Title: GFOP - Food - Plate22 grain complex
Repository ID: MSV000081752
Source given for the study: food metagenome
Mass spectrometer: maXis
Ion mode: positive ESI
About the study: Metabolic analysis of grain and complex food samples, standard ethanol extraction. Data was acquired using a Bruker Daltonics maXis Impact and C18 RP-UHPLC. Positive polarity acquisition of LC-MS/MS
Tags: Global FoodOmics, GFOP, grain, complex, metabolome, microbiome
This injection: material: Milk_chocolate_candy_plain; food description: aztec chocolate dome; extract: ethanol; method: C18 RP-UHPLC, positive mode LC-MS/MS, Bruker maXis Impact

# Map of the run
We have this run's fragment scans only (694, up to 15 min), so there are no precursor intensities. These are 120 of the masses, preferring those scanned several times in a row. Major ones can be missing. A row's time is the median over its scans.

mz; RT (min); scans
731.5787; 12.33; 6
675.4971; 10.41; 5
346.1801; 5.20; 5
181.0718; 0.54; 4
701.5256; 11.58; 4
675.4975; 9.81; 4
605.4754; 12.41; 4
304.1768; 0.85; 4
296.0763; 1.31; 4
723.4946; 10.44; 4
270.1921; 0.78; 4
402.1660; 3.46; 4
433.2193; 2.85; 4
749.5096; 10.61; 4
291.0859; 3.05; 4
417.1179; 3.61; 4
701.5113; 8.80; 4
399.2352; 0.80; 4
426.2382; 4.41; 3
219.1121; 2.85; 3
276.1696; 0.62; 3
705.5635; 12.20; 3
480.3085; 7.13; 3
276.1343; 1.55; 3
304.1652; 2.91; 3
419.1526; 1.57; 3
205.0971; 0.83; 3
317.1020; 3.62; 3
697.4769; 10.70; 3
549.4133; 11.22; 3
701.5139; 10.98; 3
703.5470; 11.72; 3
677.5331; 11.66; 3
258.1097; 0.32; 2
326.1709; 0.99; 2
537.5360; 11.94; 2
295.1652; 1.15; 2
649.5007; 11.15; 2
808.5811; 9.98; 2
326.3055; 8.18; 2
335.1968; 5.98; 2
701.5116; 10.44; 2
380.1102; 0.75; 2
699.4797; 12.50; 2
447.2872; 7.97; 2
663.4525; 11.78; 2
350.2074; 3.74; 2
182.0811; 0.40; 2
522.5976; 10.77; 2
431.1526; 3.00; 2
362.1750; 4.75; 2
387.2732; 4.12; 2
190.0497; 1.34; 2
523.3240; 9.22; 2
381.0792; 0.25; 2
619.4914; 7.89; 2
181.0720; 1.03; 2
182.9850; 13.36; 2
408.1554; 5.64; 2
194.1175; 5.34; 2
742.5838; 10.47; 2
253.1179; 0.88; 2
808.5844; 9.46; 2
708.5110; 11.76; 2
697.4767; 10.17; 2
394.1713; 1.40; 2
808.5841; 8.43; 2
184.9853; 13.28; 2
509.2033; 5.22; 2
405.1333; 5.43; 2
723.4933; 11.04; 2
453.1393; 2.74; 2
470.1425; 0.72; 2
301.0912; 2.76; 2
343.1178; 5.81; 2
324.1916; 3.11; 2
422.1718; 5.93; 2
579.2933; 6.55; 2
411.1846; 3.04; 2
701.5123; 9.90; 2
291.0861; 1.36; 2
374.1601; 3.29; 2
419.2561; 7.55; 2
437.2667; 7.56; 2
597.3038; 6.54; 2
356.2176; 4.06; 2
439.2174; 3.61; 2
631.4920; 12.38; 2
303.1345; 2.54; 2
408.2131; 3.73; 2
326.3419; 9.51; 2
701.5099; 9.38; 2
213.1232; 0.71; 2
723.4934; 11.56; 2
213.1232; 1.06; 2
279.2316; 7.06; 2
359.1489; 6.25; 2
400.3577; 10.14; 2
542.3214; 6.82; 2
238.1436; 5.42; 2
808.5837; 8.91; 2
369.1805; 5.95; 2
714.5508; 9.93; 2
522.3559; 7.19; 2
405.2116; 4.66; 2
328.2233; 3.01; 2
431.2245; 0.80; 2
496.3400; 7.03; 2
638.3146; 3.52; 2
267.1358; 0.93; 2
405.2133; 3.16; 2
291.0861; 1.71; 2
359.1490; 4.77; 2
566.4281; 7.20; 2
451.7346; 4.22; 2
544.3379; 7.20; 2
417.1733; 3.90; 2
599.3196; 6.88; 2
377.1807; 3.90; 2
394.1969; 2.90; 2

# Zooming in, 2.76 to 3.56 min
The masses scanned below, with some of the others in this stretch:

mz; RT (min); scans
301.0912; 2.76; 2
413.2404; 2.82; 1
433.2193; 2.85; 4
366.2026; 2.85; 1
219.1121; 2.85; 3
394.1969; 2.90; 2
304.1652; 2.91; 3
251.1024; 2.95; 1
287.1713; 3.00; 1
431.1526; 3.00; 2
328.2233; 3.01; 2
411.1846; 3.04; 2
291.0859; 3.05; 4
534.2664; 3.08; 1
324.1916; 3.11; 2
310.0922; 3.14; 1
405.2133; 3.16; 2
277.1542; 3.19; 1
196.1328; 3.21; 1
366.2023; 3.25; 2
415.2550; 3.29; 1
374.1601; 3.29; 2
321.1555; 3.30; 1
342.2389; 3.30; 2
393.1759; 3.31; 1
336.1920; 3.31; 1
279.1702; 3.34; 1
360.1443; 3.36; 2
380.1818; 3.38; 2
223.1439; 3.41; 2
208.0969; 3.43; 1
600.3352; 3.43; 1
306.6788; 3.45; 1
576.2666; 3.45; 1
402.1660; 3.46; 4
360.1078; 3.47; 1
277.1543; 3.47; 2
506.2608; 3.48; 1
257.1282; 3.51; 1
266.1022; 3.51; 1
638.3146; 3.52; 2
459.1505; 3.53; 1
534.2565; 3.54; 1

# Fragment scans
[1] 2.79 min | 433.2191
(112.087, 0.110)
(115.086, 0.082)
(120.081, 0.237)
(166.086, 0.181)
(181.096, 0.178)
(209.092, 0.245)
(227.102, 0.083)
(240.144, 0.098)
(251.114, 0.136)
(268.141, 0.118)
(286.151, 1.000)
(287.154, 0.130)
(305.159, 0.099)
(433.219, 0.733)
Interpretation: Likely formula C20H28N6O5 ([M+H]+, ion C20H29N6O5+).
Structure candidates, most likely first:
N=C(N)NCCCC(NC(=O)C1CCC(=O)N1)C(=O)NC(Cc1ccccc1)C(=O)O as [M+H]+ (in silico) (14%)
Glu-Arg-Phe, NC(N)=NCCCC(NC(=O)C(N)CCC(=O)O)C(=O)NC(Cc1ccccc1)C(=O)O as [M+H-H2O]+ (4%)
not listed (82%)

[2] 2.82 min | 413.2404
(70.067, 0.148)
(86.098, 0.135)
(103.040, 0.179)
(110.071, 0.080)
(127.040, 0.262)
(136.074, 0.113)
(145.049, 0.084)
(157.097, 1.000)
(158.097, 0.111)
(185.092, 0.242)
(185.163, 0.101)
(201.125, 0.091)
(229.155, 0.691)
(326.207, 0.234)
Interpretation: Likely formula C19H32N4O6 ([M+H]+, ion C19H33N4O6+). Class: Polypeptides.
Structure candidates for C19H32N4O6 [M+H]+, most likely first:
CCC(C)C(NC(=O)C1CCCN1C(=O)C1CCCN1C(=O)C(N)CO)C(=O)O (in silico) (7%)
CC(C)CC(NC(=O)C1CCCN1C(=O)C1CCCN1C(=O)C(N)CO)C(=O)O (in silico) (6%)
not listed (87%)

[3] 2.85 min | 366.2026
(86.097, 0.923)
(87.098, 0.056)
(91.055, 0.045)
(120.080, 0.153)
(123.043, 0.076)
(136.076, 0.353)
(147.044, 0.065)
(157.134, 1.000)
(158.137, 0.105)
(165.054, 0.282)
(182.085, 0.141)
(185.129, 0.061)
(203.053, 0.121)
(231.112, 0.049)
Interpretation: Likely formula C18H27N3O5 ([M+H]+, ion C18H28N3O5+).
Structure candidates for C18H27N3O5 [M+H]+, most likely first:
Ile-Ala-Tyr, CCC(C)C(N)C(=O)NC(C)C(=O)NC(Cc1ccc(O)cc1)C(=O)O (17%)
Ala-Ile-Tyr, CCC(C)C(NC(=O)C(C)N)C(=O)NC(Cc1ccc(O)cc1)C(=O)O (10%)
Leu-Ala-Tyr, CC(C)CC(N)C(=O)NC(C)C(=O)NC(Cc1ccc(O)cc1)C(=O)O (6%)
not listed (67%)

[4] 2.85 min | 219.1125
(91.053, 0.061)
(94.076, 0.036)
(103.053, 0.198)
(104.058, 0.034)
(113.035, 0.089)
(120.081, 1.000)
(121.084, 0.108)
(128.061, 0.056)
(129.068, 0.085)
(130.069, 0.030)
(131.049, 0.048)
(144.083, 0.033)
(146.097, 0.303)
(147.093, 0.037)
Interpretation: Likely formula C12H14N2O2 ([M+H]+, ion C12H15N2O2+). Class: Carboxylic acids and derivatives. A better scan would help confirm this.
Structure candidates for C12H14N2O2 [M+H]+, most likely first:
Cyclo(L-Phe-Ala), CC1NC(=O)C(Cc2ccccc2)NC1=O (14%)
not listed (86%)

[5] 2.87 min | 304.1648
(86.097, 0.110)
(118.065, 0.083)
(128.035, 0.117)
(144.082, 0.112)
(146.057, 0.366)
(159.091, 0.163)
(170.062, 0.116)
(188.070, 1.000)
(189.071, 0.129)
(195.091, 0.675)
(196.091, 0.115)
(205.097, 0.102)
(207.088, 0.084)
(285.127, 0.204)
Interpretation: [M+H]+ of C16H21N3O3; probably Val-trp, CC(C)C(N)C(=O)NC(Cc1c[nH]c2ccccc12)C(=O)O or a near isomer.
Structure candidates, most likely first:
Val-trp, CC(C)C(N)C(=O)NC(Cc1c[nH]c2ccccc12)C(=O)O as [M+H]+ (47%)
3-(1H-indol-3-yl)-2-(pent-4-enoylamino)propanoic acid, C=CCCC(=O)NC(Cc1c[nH]c2ccccc12)C(=O)O as [M+NH4]+ (8%)
2-(2-aminopentanoylamino)-3-(1H-indol-3-yl)propanoic acid, CCCC(N)C(=O)NC(Cc1c[nH]c2ccccc12)C(=O)O as [M+H]+ (5%)
not listed (40%)

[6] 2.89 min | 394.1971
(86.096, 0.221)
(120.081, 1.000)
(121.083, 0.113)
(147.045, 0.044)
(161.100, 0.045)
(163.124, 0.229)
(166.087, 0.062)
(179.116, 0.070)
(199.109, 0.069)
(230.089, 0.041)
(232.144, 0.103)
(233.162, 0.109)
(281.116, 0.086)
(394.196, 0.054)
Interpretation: Likely formula C19H27N3O6 ([M+H]+, ion C19H28N3O6+).
Structure candidates for C19H27N3O6 [M+H]+, most likely first:
Leu-Phe-Asp, CC(C)CC(N)C(=O)NC(Cc1ccccc1)C(=O)NC(CC(=O)O)C(=O)O (18%)
Ile-Phe-Asp, CCC(C)C(N)C(=O)NC(Cc1ccccc1)C(=O)NC(CC(=O)O)C(=O)O (5%)
not listed (77%)

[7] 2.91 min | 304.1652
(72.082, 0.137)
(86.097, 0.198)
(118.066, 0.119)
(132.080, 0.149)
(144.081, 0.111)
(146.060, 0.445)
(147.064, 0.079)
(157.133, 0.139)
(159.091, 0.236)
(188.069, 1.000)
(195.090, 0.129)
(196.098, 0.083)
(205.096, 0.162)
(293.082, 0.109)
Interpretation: Ion formula C16H22N3O3+; adduct and structure open. Class: Carboxylic acids and derivatives.

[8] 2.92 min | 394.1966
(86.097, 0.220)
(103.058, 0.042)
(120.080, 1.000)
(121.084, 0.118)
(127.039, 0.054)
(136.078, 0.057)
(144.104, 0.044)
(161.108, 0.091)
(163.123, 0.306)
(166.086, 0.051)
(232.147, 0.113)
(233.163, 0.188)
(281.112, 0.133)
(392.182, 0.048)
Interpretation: Likely formula C19H27N3O6 ([M+H]+, ion C19H28N3O6+).
Structure candidates for C19H27N3O6 [M+H]+, most likely first:
Leu-Phe-Asp, CC(C)CC(N)C(=O)NC(Cc1ccccc1)C(=O)NC(CC(=O)O)C(=O)O (18%)
Ile-Phe-Asp, CCC(C)C(N)C(=O)NC(Cc1ccccc1)C(=O)NC(CC(=O)O)C(=O)O (5%)
not listed (77%)

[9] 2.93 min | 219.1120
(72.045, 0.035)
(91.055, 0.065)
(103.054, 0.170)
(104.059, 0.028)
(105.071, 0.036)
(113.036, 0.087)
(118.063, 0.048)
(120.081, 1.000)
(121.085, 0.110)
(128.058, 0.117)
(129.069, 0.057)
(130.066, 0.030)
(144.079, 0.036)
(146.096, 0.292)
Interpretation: Likely formula C12H14N2O2 ([M+H]+, ion C12H15N2O2+). A better scan would help confirm this.
Structure candidates for C12H14N2O2 [M+H]+, most likely first:
Cyclo(L-Phe-Ala), CC1NC(=O)C(Cc2ccccc2)NC1=O (12%)
not listed (88%)

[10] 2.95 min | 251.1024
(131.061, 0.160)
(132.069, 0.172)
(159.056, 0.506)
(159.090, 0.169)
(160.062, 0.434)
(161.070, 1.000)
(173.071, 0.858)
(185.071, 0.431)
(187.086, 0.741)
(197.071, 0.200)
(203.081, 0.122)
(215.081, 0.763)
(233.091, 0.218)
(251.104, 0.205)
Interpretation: Likely formula C12H14N2O4 ([M+H]+, ion C12H15N2O4+).
Structure candidates for C12H14N2O4 [M+H]+, most likely first:
2-(furan-2-yl)-5-(2S,3S,4-trihydroxybutyl)pyrazine, OCC(O)C(O)Cc1cnc(-c2ccco2)cn1 (18%)
2-(furan-2-yl)-6-(2S,3S,4-trihydroxybutyl)pyrazine, OCC(O)C(O)Cc1cncc(-c2ccco2)n1 (12%)
OCC(O)C(O)C(O)c1cnc2ccccc2n1 (5%)
not listed (65%)

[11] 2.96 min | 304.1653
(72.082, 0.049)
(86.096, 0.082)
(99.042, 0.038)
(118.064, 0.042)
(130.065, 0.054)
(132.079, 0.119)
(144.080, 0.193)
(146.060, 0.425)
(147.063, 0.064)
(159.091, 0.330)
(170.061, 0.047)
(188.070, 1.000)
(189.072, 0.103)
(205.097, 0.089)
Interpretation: [M+H]+ of C16H21N3O3; a weak lead is Val-trp, CC(C)C(N)C(=O)NC(Cc1c[nH]c2ccccc12)C(=O)O or something close to it. Class: Carboxylic acids and derivatives.

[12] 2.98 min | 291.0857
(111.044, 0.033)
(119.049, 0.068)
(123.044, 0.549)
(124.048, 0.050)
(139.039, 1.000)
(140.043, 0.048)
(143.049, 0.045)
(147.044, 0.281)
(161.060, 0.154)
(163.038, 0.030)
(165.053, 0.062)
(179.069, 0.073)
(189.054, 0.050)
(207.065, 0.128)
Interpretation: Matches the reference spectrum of epicatechin. Formula C15H14O6, ion [M+H]+, structure Oc1cc(O)c2c(c1)OC(c1ccc(O)c(O)c1)C(O)C2. Alternative with the same formula: 3`,4,4`,5,7-Pentahydroxyflavan (Oc1cc(O)c2c(c1)OC(c1ccc(O)c(O)c1)CC2O).

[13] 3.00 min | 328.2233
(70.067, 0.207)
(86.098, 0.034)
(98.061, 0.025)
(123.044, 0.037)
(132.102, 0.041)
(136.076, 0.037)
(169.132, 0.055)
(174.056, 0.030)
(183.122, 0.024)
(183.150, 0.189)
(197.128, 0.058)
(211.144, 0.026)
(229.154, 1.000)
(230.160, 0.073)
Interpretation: [M+H]+ of C16H29N3O4; a weak lead is Diprotin B, CC(C)CC(NC(=O)C1CCCN1C(=O)C(N)C(C)C)C(=O)O or something close to it. Class: Carboxylic acids and derivatives.
Structure candidates for C16H29N3O4 [M+H]+, most likely first:
Diprotin B, CC(C)CC(NC(=O)C1CCCN1C(=O)C(N)C(C)C)C(=O)O (30%)
CCC(C)C(NC(=O)C1CCCN1C(=O)C(N)C(C)C)C(=O)O (11%)
not listed (59%)

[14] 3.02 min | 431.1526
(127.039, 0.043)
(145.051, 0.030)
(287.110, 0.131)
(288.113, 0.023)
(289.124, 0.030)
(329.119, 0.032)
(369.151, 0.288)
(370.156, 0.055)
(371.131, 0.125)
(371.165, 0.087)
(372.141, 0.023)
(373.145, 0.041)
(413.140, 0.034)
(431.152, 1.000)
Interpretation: Likely formula C17H28O11 ([M+Na]+, ion C17H28NaO11+).

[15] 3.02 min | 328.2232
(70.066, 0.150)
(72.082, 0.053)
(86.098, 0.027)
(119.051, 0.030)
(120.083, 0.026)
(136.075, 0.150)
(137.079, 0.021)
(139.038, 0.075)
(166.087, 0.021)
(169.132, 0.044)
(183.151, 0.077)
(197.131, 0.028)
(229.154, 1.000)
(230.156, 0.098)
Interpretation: [M+H]+ of C16H29N3O4; a weak lead is Diprotin B, CC(C)CC(NC(=O)C1CCCN1C(=O)C(N)C(C)C)C(=O)O or something close to it. A better scan would help confirm this.
Structure candidates for C16H29N3O4 [M+H]+, most likely first:
Diprotin B, CC(C)CC(NC(=O)C1CCCN1C(=O)C(N)C(C)C)C(=O)O (27%)
CCC(C)C(NC(=O)C1CCCN1C(=O)C(N)C(C)C)C(=O)O (10%)
not listed (63%)

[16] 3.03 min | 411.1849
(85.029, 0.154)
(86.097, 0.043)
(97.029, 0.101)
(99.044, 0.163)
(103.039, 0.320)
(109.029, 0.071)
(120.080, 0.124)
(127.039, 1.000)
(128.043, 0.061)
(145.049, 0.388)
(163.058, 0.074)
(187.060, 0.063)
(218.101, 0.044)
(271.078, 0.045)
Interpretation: Fragments with one fitting formula: 120.080 C8H10N+, 103.039 C4H7O3+, 99.044 C5H7O2+, 97.029 C5H5O2+, 85.029 C4H5O2+.

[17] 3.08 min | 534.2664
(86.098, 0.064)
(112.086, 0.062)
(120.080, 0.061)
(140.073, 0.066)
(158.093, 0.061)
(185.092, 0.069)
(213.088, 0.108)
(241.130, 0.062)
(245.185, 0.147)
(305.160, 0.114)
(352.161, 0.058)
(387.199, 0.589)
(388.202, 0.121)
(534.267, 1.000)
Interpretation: Likely formula C24H35N7O7 ([M+H]+, ion C24H36N7O7+).
Structure candidates for C24H35N7O7 [M+H]+, most likely first:
CC(O)C(NC(=O)C1CCC(=O)N1)C(=O)NC(CCCNC(=N)N)C(=O)NC(Cc1ccccc1)C(=O)O (in silico) (17%)
not listed (83%)

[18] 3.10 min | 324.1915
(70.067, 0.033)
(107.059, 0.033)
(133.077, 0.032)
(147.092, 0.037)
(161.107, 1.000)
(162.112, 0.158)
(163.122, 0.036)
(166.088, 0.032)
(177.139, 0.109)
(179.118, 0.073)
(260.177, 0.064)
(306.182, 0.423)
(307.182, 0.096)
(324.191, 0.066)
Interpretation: Tentative composition C16H26N3O4+. This spectrum alone may not be enough to confirm it.

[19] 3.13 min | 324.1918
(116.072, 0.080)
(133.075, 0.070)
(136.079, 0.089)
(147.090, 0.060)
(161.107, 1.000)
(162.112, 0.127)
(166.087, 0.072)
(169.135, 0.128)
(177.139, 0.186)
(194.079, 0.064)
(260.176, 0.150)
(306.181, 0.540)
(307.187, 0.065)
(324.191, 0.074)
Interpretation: Tentative composition C16H26N3O4+. This spectrum alone may not be enough to confirm it.

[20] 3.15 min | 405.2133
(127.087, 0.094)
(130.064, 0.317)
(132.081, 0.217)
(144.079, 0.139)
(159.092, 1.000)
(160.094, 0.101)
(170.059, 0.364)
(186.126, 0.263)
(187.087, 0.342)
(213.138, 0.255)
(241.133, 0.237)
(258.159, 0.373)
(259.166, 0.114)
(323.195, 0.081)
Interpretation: [M+H]+ of C20H28N4O5; a weak lead is CC(C)C(NC(=O)C(N)Cc1c[nH]c2ccccc12)C(=O)NC(C(=O)O)C(C)O or something close to it.

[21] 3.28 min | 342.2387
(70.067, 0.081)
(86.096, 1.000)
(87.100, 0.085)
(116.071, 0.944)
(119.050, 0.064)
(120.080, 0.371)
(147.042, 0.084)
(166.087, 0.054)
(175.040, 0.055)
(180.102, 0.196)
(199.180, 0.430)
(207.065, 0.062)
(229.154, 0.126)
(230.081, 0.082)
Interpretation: [M+H]+ of C17H31N3O4; a weak lead is Ile-Ile-Pro, CCC(C)C(N)C(=O)NC(C(=O)N1CCCC1C(=O)O)C(C)CC or something close to it.
Structure candidates for C17H31N3O4 [M+H]+, most likely first:
Ile-Ile-Pro, CCC(C)C(N)C(=O)NC(C(=O)N1CCCC1C(=O)O)C(C)CC (6%)
Ile-Leu-Pro, CCC(C)C(N)C(=O)NC(CC(C)C)C(=O)N1CCCC1C(=O)O (4%)
not listed (90%)

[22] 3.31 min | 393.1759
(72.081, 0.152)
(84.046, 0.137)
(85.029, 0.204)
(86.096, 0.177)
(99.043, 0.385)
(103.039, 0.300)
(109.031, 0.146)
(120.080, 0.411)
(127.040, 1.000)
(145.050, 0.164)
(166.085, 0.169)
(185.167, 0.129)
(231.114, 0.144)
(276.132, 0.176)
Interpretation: Fragments with one fitting formula: 127.040 C6H7O3+, 103.039 C4H7O3+, 72.081 C4H10N+.

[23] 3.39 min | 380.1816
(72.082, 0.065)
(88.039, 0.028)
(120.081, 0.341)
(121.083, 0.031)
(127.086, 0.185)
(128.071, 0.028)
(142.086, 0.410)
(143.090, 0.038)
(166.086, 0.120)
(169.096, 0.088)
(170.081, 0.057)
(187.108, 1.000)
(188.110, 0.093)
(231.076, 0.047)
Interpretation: [M+H]+ of C18H25N3O6; a weak lead is Asp-Val-Phe, CC(C)C(NC(=O)C(N)CC(=O)O)C(=O)NC(Cc1ccccc1)C(=O)O or something close to it.

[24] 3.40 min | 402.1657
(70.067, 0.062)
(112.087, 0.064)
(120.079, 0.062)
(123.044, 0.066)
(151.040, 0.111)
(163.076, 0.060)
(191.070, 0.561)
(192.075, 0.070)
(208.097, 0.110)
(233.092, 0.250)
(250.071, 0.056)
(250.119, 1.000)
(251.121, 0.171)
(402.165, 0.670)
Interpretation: Likely formula C20H23N3O6 ([M+H]+, ion C20H24N3O6+).

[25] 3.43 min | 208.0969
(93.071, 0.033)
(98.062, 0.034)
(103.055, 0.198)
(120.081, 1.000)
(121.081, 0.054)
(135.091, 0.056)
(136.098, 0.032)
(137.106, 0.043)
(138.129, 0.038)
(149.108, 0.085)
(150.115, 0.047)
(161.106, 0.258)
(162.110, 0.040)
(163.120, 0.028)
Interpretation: Likely N-acetylphenylalanine, CC(=O)NC(Cc1ccccc1)C(=O)O (C11H13NO3, [M+H]+).
Structure candidates for C11H13NO3 [M+H]+, most likely first:
N-acetylphenylalanine, CC(=O)NC(Cc1ccccc1)C(=O)O (76%)
not listed (24%)

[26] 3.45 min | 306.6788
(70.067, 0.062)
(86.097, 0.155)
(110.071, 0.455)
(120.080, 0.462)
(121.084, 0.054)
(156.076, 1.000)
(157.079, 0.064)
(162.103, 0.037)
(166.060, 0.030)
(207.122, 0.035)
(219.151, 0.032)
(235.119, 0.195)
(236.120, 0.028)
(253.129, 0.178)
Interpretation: Fragments with one fitting formula: 86.097 C5H12N+. Commonly read as 86.097 (leucine or isoleucine immonium), though other structures fit.

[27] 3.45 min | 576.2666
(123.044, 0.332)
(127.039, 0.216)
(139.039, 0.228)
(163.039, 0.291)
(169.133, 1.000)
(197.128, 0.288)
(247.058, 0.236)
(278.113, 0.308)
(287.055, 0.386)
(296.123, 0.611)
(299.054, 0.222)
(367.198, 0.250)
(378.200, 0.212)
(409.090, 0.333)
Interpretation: Likely formula C27H37N5O9 ([M+H]+, ion C27H38N5O9+).
Structure candidates for C27H37N5O9 [M+H]+, most likely first:
CC(C)C(NC(=O)C1CCCN1C(=O)C(CO)NC(=O)C1CCC(=O)N1)C(=O)NC(Cc1ccc(O)cc1)C(=O)O (in silico) (11%)
not listed (89%)

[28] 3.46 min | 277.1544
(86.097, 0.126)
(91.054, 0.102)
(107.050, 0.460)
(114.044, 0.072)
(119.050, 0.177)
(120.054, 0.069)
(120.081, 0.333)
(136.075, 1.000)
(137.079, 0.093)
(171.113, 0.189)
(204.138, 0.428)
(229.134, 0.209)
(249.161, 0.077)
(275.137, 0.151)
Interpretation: [M+H]+ of C15H20N2O3; a weak lead is Cyclo(Tyr-Leu), CC(C)CC1NC(=O)C(Cc2ccc(O)cc2)NC1=O or something close to it.

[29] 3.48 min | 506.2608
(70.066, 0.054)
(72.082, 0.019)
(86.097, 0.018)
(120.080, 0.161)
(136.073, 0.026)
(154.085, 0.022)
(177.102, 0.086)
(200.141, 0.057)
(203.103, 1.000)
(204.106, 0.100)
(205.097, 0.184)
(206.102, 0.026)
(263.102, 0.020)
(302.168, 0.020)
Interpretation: Fragments with one fitting formula: 120.080 C8H10N+, 70.066 C4H8N+. Commonly read as 120.080 (phenylalanine immonium), though other structures fit.

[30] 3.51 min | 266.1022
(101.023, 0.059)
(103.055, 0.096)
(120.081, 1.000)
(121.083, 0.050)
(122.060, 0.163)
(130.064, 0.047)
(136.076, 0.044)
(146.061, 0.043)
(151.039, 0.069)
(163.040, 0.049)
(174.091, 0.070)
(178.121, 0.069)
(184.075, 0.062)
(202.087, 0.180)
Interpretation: Tentatively N-succinyl-phenylalanine, O=C(O)CCC(=O)NC(Cc1ccccc1)C(=O)O (C13H15NO5, [M+H]+).
Structure candidates for C13H15NO5 [M+H]+, most likely first:
N-succinyl-phenylalanine, O=C(O)CCC(=O)NC(Cc1ccccc1)C(=O)O (66%)
not listed (34%)

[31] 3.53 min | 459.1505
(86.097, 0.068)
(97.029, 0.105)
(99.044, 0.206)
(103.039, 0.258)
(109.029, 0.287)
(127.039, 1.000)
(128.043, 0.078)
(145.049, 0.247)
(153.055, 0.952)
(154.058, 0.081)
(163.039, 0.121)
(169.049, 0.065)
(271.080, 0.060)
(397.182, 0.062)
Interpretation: Likely formula C20H26O12 ([M+H]+, ion C20H27O12+).
Structure candidates for C20H26O12 [M+H]+, most likely first:
COC(=O)c1ccc(OC2OC(COC(=O)CC(C)(O)CC(=O)O)C(O)C(O)C2O)cc1 (in silico) (5%)
COC(=O)c1ccccc1OC1OC(COC(=O)CC(C)(O)CC(=O)O)C(O)C(O)C1O (in silico) (3%)
COc1cc(C=O)ccc1OC1OC(COC(=O)CC(C)(O)CC(=O)O)C(O)C(O)C1O (in silico) (3%)
not listed (89%)

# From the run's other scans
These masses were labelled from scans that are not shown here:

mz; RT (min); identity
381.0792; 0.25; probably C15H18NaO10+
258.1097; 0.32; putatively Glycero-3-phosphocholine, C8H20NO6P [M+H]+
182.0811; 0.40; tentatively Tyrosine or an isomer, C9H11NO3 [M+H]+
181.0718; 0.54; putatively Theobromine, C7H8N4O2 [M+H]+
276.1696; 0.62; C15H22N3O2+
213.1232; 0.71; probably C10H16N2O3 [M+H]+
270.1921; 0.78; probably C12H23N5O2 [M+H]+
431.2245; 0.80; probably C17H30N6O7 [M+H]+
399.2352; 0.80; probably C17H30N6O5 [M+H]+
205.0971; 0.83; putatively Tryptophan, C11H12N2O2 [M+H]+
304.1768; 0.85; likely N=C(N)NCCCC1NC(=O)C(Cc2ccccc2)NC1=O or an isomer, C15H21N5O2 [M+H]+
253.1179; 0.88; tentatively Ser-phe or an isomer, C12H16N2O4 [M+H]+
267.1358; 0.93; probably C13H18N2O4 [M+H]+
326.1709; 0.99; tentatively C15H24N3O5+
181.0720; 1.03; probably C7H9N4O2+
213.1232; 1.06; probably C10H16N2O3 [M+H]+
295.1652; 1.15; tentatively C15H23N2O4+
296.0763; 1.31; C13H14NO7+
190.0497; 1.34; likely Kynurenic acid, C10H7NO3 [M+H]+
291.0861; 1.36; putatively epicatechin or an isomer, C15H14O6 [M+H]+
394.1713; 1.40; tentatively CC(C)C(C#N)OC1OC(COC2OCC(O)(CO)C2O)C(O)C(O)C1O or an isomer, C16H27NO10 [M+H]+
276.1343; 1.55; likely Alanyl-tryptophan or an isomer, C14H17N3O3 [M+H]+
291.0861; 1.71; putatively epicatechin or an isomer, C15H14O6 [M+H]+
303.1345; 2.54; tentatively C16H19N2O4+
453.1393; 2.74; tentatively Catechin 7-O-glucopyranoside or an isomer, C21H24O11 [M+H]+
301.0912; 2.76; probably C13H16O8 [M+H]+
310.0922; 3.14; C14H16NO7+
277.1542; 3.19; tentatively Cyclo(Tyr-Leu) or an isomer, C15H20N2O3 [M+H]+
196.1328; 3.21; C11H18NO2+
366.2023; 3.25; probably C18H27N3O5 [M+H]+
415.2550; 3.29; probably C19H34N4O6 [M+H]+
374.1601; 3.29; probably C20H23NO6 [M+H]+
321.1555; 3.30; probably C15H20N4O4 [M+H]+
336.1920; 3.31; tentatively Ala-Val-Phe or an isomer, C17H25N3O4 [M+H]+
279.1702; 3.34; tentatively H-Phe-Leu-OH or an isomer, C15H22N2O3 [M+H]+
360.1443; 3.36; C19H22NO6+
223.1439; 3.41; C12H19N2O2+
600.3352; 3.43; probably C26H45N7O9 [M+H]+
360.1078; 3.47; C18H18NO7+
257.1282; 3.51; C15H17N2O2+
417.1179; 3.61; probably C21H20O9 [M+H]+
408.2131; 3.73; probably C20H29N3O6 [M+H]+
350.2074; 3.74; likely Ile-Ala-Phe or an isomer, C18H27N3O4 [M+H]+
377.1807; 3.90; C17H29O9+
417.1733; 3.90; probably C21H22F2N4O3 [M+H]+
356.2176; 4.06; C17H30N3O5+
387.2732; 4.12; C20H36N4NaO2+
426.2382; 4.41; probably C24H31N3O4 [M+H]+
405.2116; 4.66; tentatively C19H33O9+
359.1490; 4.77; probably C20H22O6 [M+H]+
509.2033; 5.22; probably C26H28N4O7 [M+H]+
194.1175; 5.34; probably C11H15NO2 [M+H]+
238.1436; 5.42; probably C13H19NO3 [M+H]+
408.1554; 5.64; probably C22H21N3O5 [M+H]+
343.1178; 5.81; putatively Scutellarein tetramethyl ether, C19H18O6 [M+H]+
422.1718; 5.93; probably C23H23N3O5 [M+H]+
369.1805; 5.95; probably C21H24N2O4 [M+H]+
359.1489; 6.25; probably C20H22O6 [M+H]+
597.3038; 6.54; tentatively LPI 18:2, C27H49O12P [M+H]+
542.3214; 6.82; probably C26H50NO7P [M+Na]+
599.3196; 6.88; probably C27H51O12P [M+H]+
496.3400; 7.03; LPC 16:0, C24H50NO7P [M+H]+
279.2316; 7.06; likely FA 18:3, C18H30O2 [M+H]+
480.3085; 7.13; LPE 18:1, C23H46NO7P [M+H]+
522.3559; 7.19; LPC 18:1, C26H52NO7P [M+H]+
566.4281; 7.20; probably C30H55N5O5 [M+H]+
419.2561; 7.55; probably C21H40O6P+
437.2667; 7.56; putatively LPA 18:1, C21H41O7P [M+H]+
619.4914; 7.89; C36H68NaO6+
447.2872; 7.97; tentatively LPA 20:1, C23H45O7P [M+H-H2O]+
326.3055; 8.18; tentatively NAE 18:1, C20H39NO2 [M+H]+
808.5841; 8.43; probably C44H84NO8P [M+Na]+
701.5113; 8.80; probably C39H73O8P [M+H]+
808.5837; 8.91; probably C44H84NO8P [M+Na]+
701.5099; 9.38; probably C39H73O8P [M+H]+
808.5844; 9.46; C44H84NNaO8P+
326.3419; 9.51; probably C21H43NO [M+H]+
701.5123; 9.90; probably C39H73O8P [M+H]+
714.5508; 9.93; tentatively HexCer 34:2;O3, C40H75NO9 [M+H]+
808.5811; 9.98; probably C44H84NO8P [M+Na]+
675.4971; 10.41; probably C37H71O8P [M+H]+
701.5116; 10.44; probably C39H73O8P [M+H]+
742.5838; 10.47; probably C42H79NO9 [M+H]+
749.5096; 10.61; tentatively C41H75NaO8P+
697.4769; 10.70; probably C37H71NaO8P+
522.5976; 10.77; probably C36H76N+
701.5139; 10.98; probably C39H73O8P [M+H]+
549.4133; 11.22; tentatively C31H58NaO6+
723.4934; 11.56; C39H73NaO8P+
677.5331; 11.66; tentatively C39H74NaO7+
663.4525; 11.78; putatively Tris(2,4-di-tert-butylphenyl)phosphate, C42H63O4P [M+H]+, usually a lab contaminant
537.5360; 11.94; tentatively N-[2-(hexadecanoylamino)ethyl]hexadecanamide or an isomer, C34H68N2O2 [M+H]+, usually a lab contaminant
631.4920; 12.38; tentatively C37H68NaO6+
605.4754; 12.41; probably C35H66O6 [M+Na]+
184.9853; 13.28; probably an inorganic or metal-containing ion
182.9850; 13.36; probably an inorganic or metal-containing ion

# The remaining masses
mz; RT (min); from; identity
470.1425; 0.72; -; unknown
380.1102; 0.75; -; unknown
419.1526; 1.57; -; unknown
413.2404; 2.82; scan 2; probably C19H32N4O6 [M+H]+
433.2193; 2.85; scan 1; probably C20H28N6O5 [M+H]+
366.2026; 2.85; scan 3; probably C18H27N3O5 [M+H]+
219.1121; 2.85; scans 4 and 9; probably C12H14N2O2 [M+H]+
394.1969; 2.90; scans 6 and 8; probably C19H27N3O6 [M+H]+
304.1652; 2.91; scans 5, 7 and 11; likely Val-trp or an isomer, C16H21N3O3 [M+H]+
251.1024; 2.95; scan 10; probably C12H14N2O4 [M+H]+
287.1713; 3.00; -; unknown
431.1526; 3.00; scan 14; probably C17H28O11 [M+Na]+
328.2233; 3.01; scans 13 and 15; tentatively Diprotin B or an isomer, C16H29N3O4 [M+H]+
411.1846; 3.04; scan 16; unknown
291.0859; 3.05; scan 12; putatively epicatechin or an isomer, C15H14O6 [M+H]+
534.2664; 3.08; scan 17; probably C24H35N7O7 [M+H]+
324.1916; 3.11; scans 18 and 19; tentatively C16H26N3O4+
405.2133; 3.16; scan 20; tentatively CC(C)C(NC(=O)C(N)Cc1c[nH]c2ccccc12)C(=O)NC(C(=O)O)C(C)O or an isomer, C20H28N4O5 [M+H]+
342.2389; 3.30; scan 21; tentatively Ile-Ile-Pro or an isomer, C17H31N3O4 [M+H]+
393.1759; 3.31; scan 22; unknown
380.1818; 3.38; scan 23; tentatively Asp-Val-Phe or an isomer, C18H25N3O6 [M+H]+
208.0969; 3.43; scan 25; likely N-acetylphenylalanine, C11H13NO3 [M+H]+
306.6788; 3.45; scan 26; unknown
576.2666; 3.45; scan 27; probably C27H37N5O9 [M+H]+
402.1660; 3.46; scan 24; probably C20H23N3O6 [M+H]+
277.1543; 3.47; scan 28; tentatively Cyclo(Tyr-Leu) or an isomer, C15H20N2O3 [M+H]+
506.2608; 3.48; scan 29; unknown
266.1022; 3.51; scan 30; tentatively N-succinyl-phenylalanine, C13H15NO5 [M+H]+
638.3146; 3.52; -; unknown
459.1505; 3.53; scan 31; probably C20H26O12 [M+H]+
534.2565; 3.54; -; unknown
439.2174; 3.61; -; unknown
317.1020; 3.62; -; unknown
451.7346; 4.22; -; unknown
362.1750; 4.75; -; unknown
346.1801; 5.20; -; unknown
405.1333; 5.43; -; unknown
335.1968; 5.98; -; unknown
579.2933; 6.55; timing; probably [M+H-H2O]+ of the molecule that gives 597.3038 (tentatively LPI 18:2)
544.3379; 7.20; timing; probably [M+Na]+ of the molecule that gives 522.3559 (LPC 18:1)
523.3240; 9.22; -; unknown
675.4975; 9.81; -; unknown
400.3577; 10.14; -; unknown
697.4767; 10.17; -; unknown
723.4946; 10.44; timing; probably [M+Na]+ of the molecule that gives 701.5116 (C39H73O8P)
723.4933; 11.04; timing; probably [M+Na]+ of the molecule that gives 701.5139 (C39H73O8P)
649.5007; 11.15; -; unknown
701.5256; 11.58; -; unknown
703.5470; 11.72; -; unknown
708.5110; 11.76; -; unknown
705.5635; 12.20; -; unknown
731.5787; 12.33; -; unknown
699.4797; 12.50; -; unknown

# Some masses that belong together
- At 6.54 min, 2 masses probably come from one molecule, tentatively LPI 18:2 (C27H49O12P): 597.3038 [M+H]+ and 579.2933 [M+H-H2O]+.
- At 7.19 min, 2 masses probably come from one molecule, LPC 18:1 (C26H52NO7P): 522.3559 [M+H]+ and 544.3379 [M+Na]+.
- At 10.44 min, 2 masses probably come from one molecule, C39H73O8P: 701.5116 [M+H]+ and 723.4946 [M+Na]+.
- At 10.98 min, 2 masses probably come from one molecule, C39H73O8P: 701.5139 [M+H]+ and 723.4933 [M+Na]+.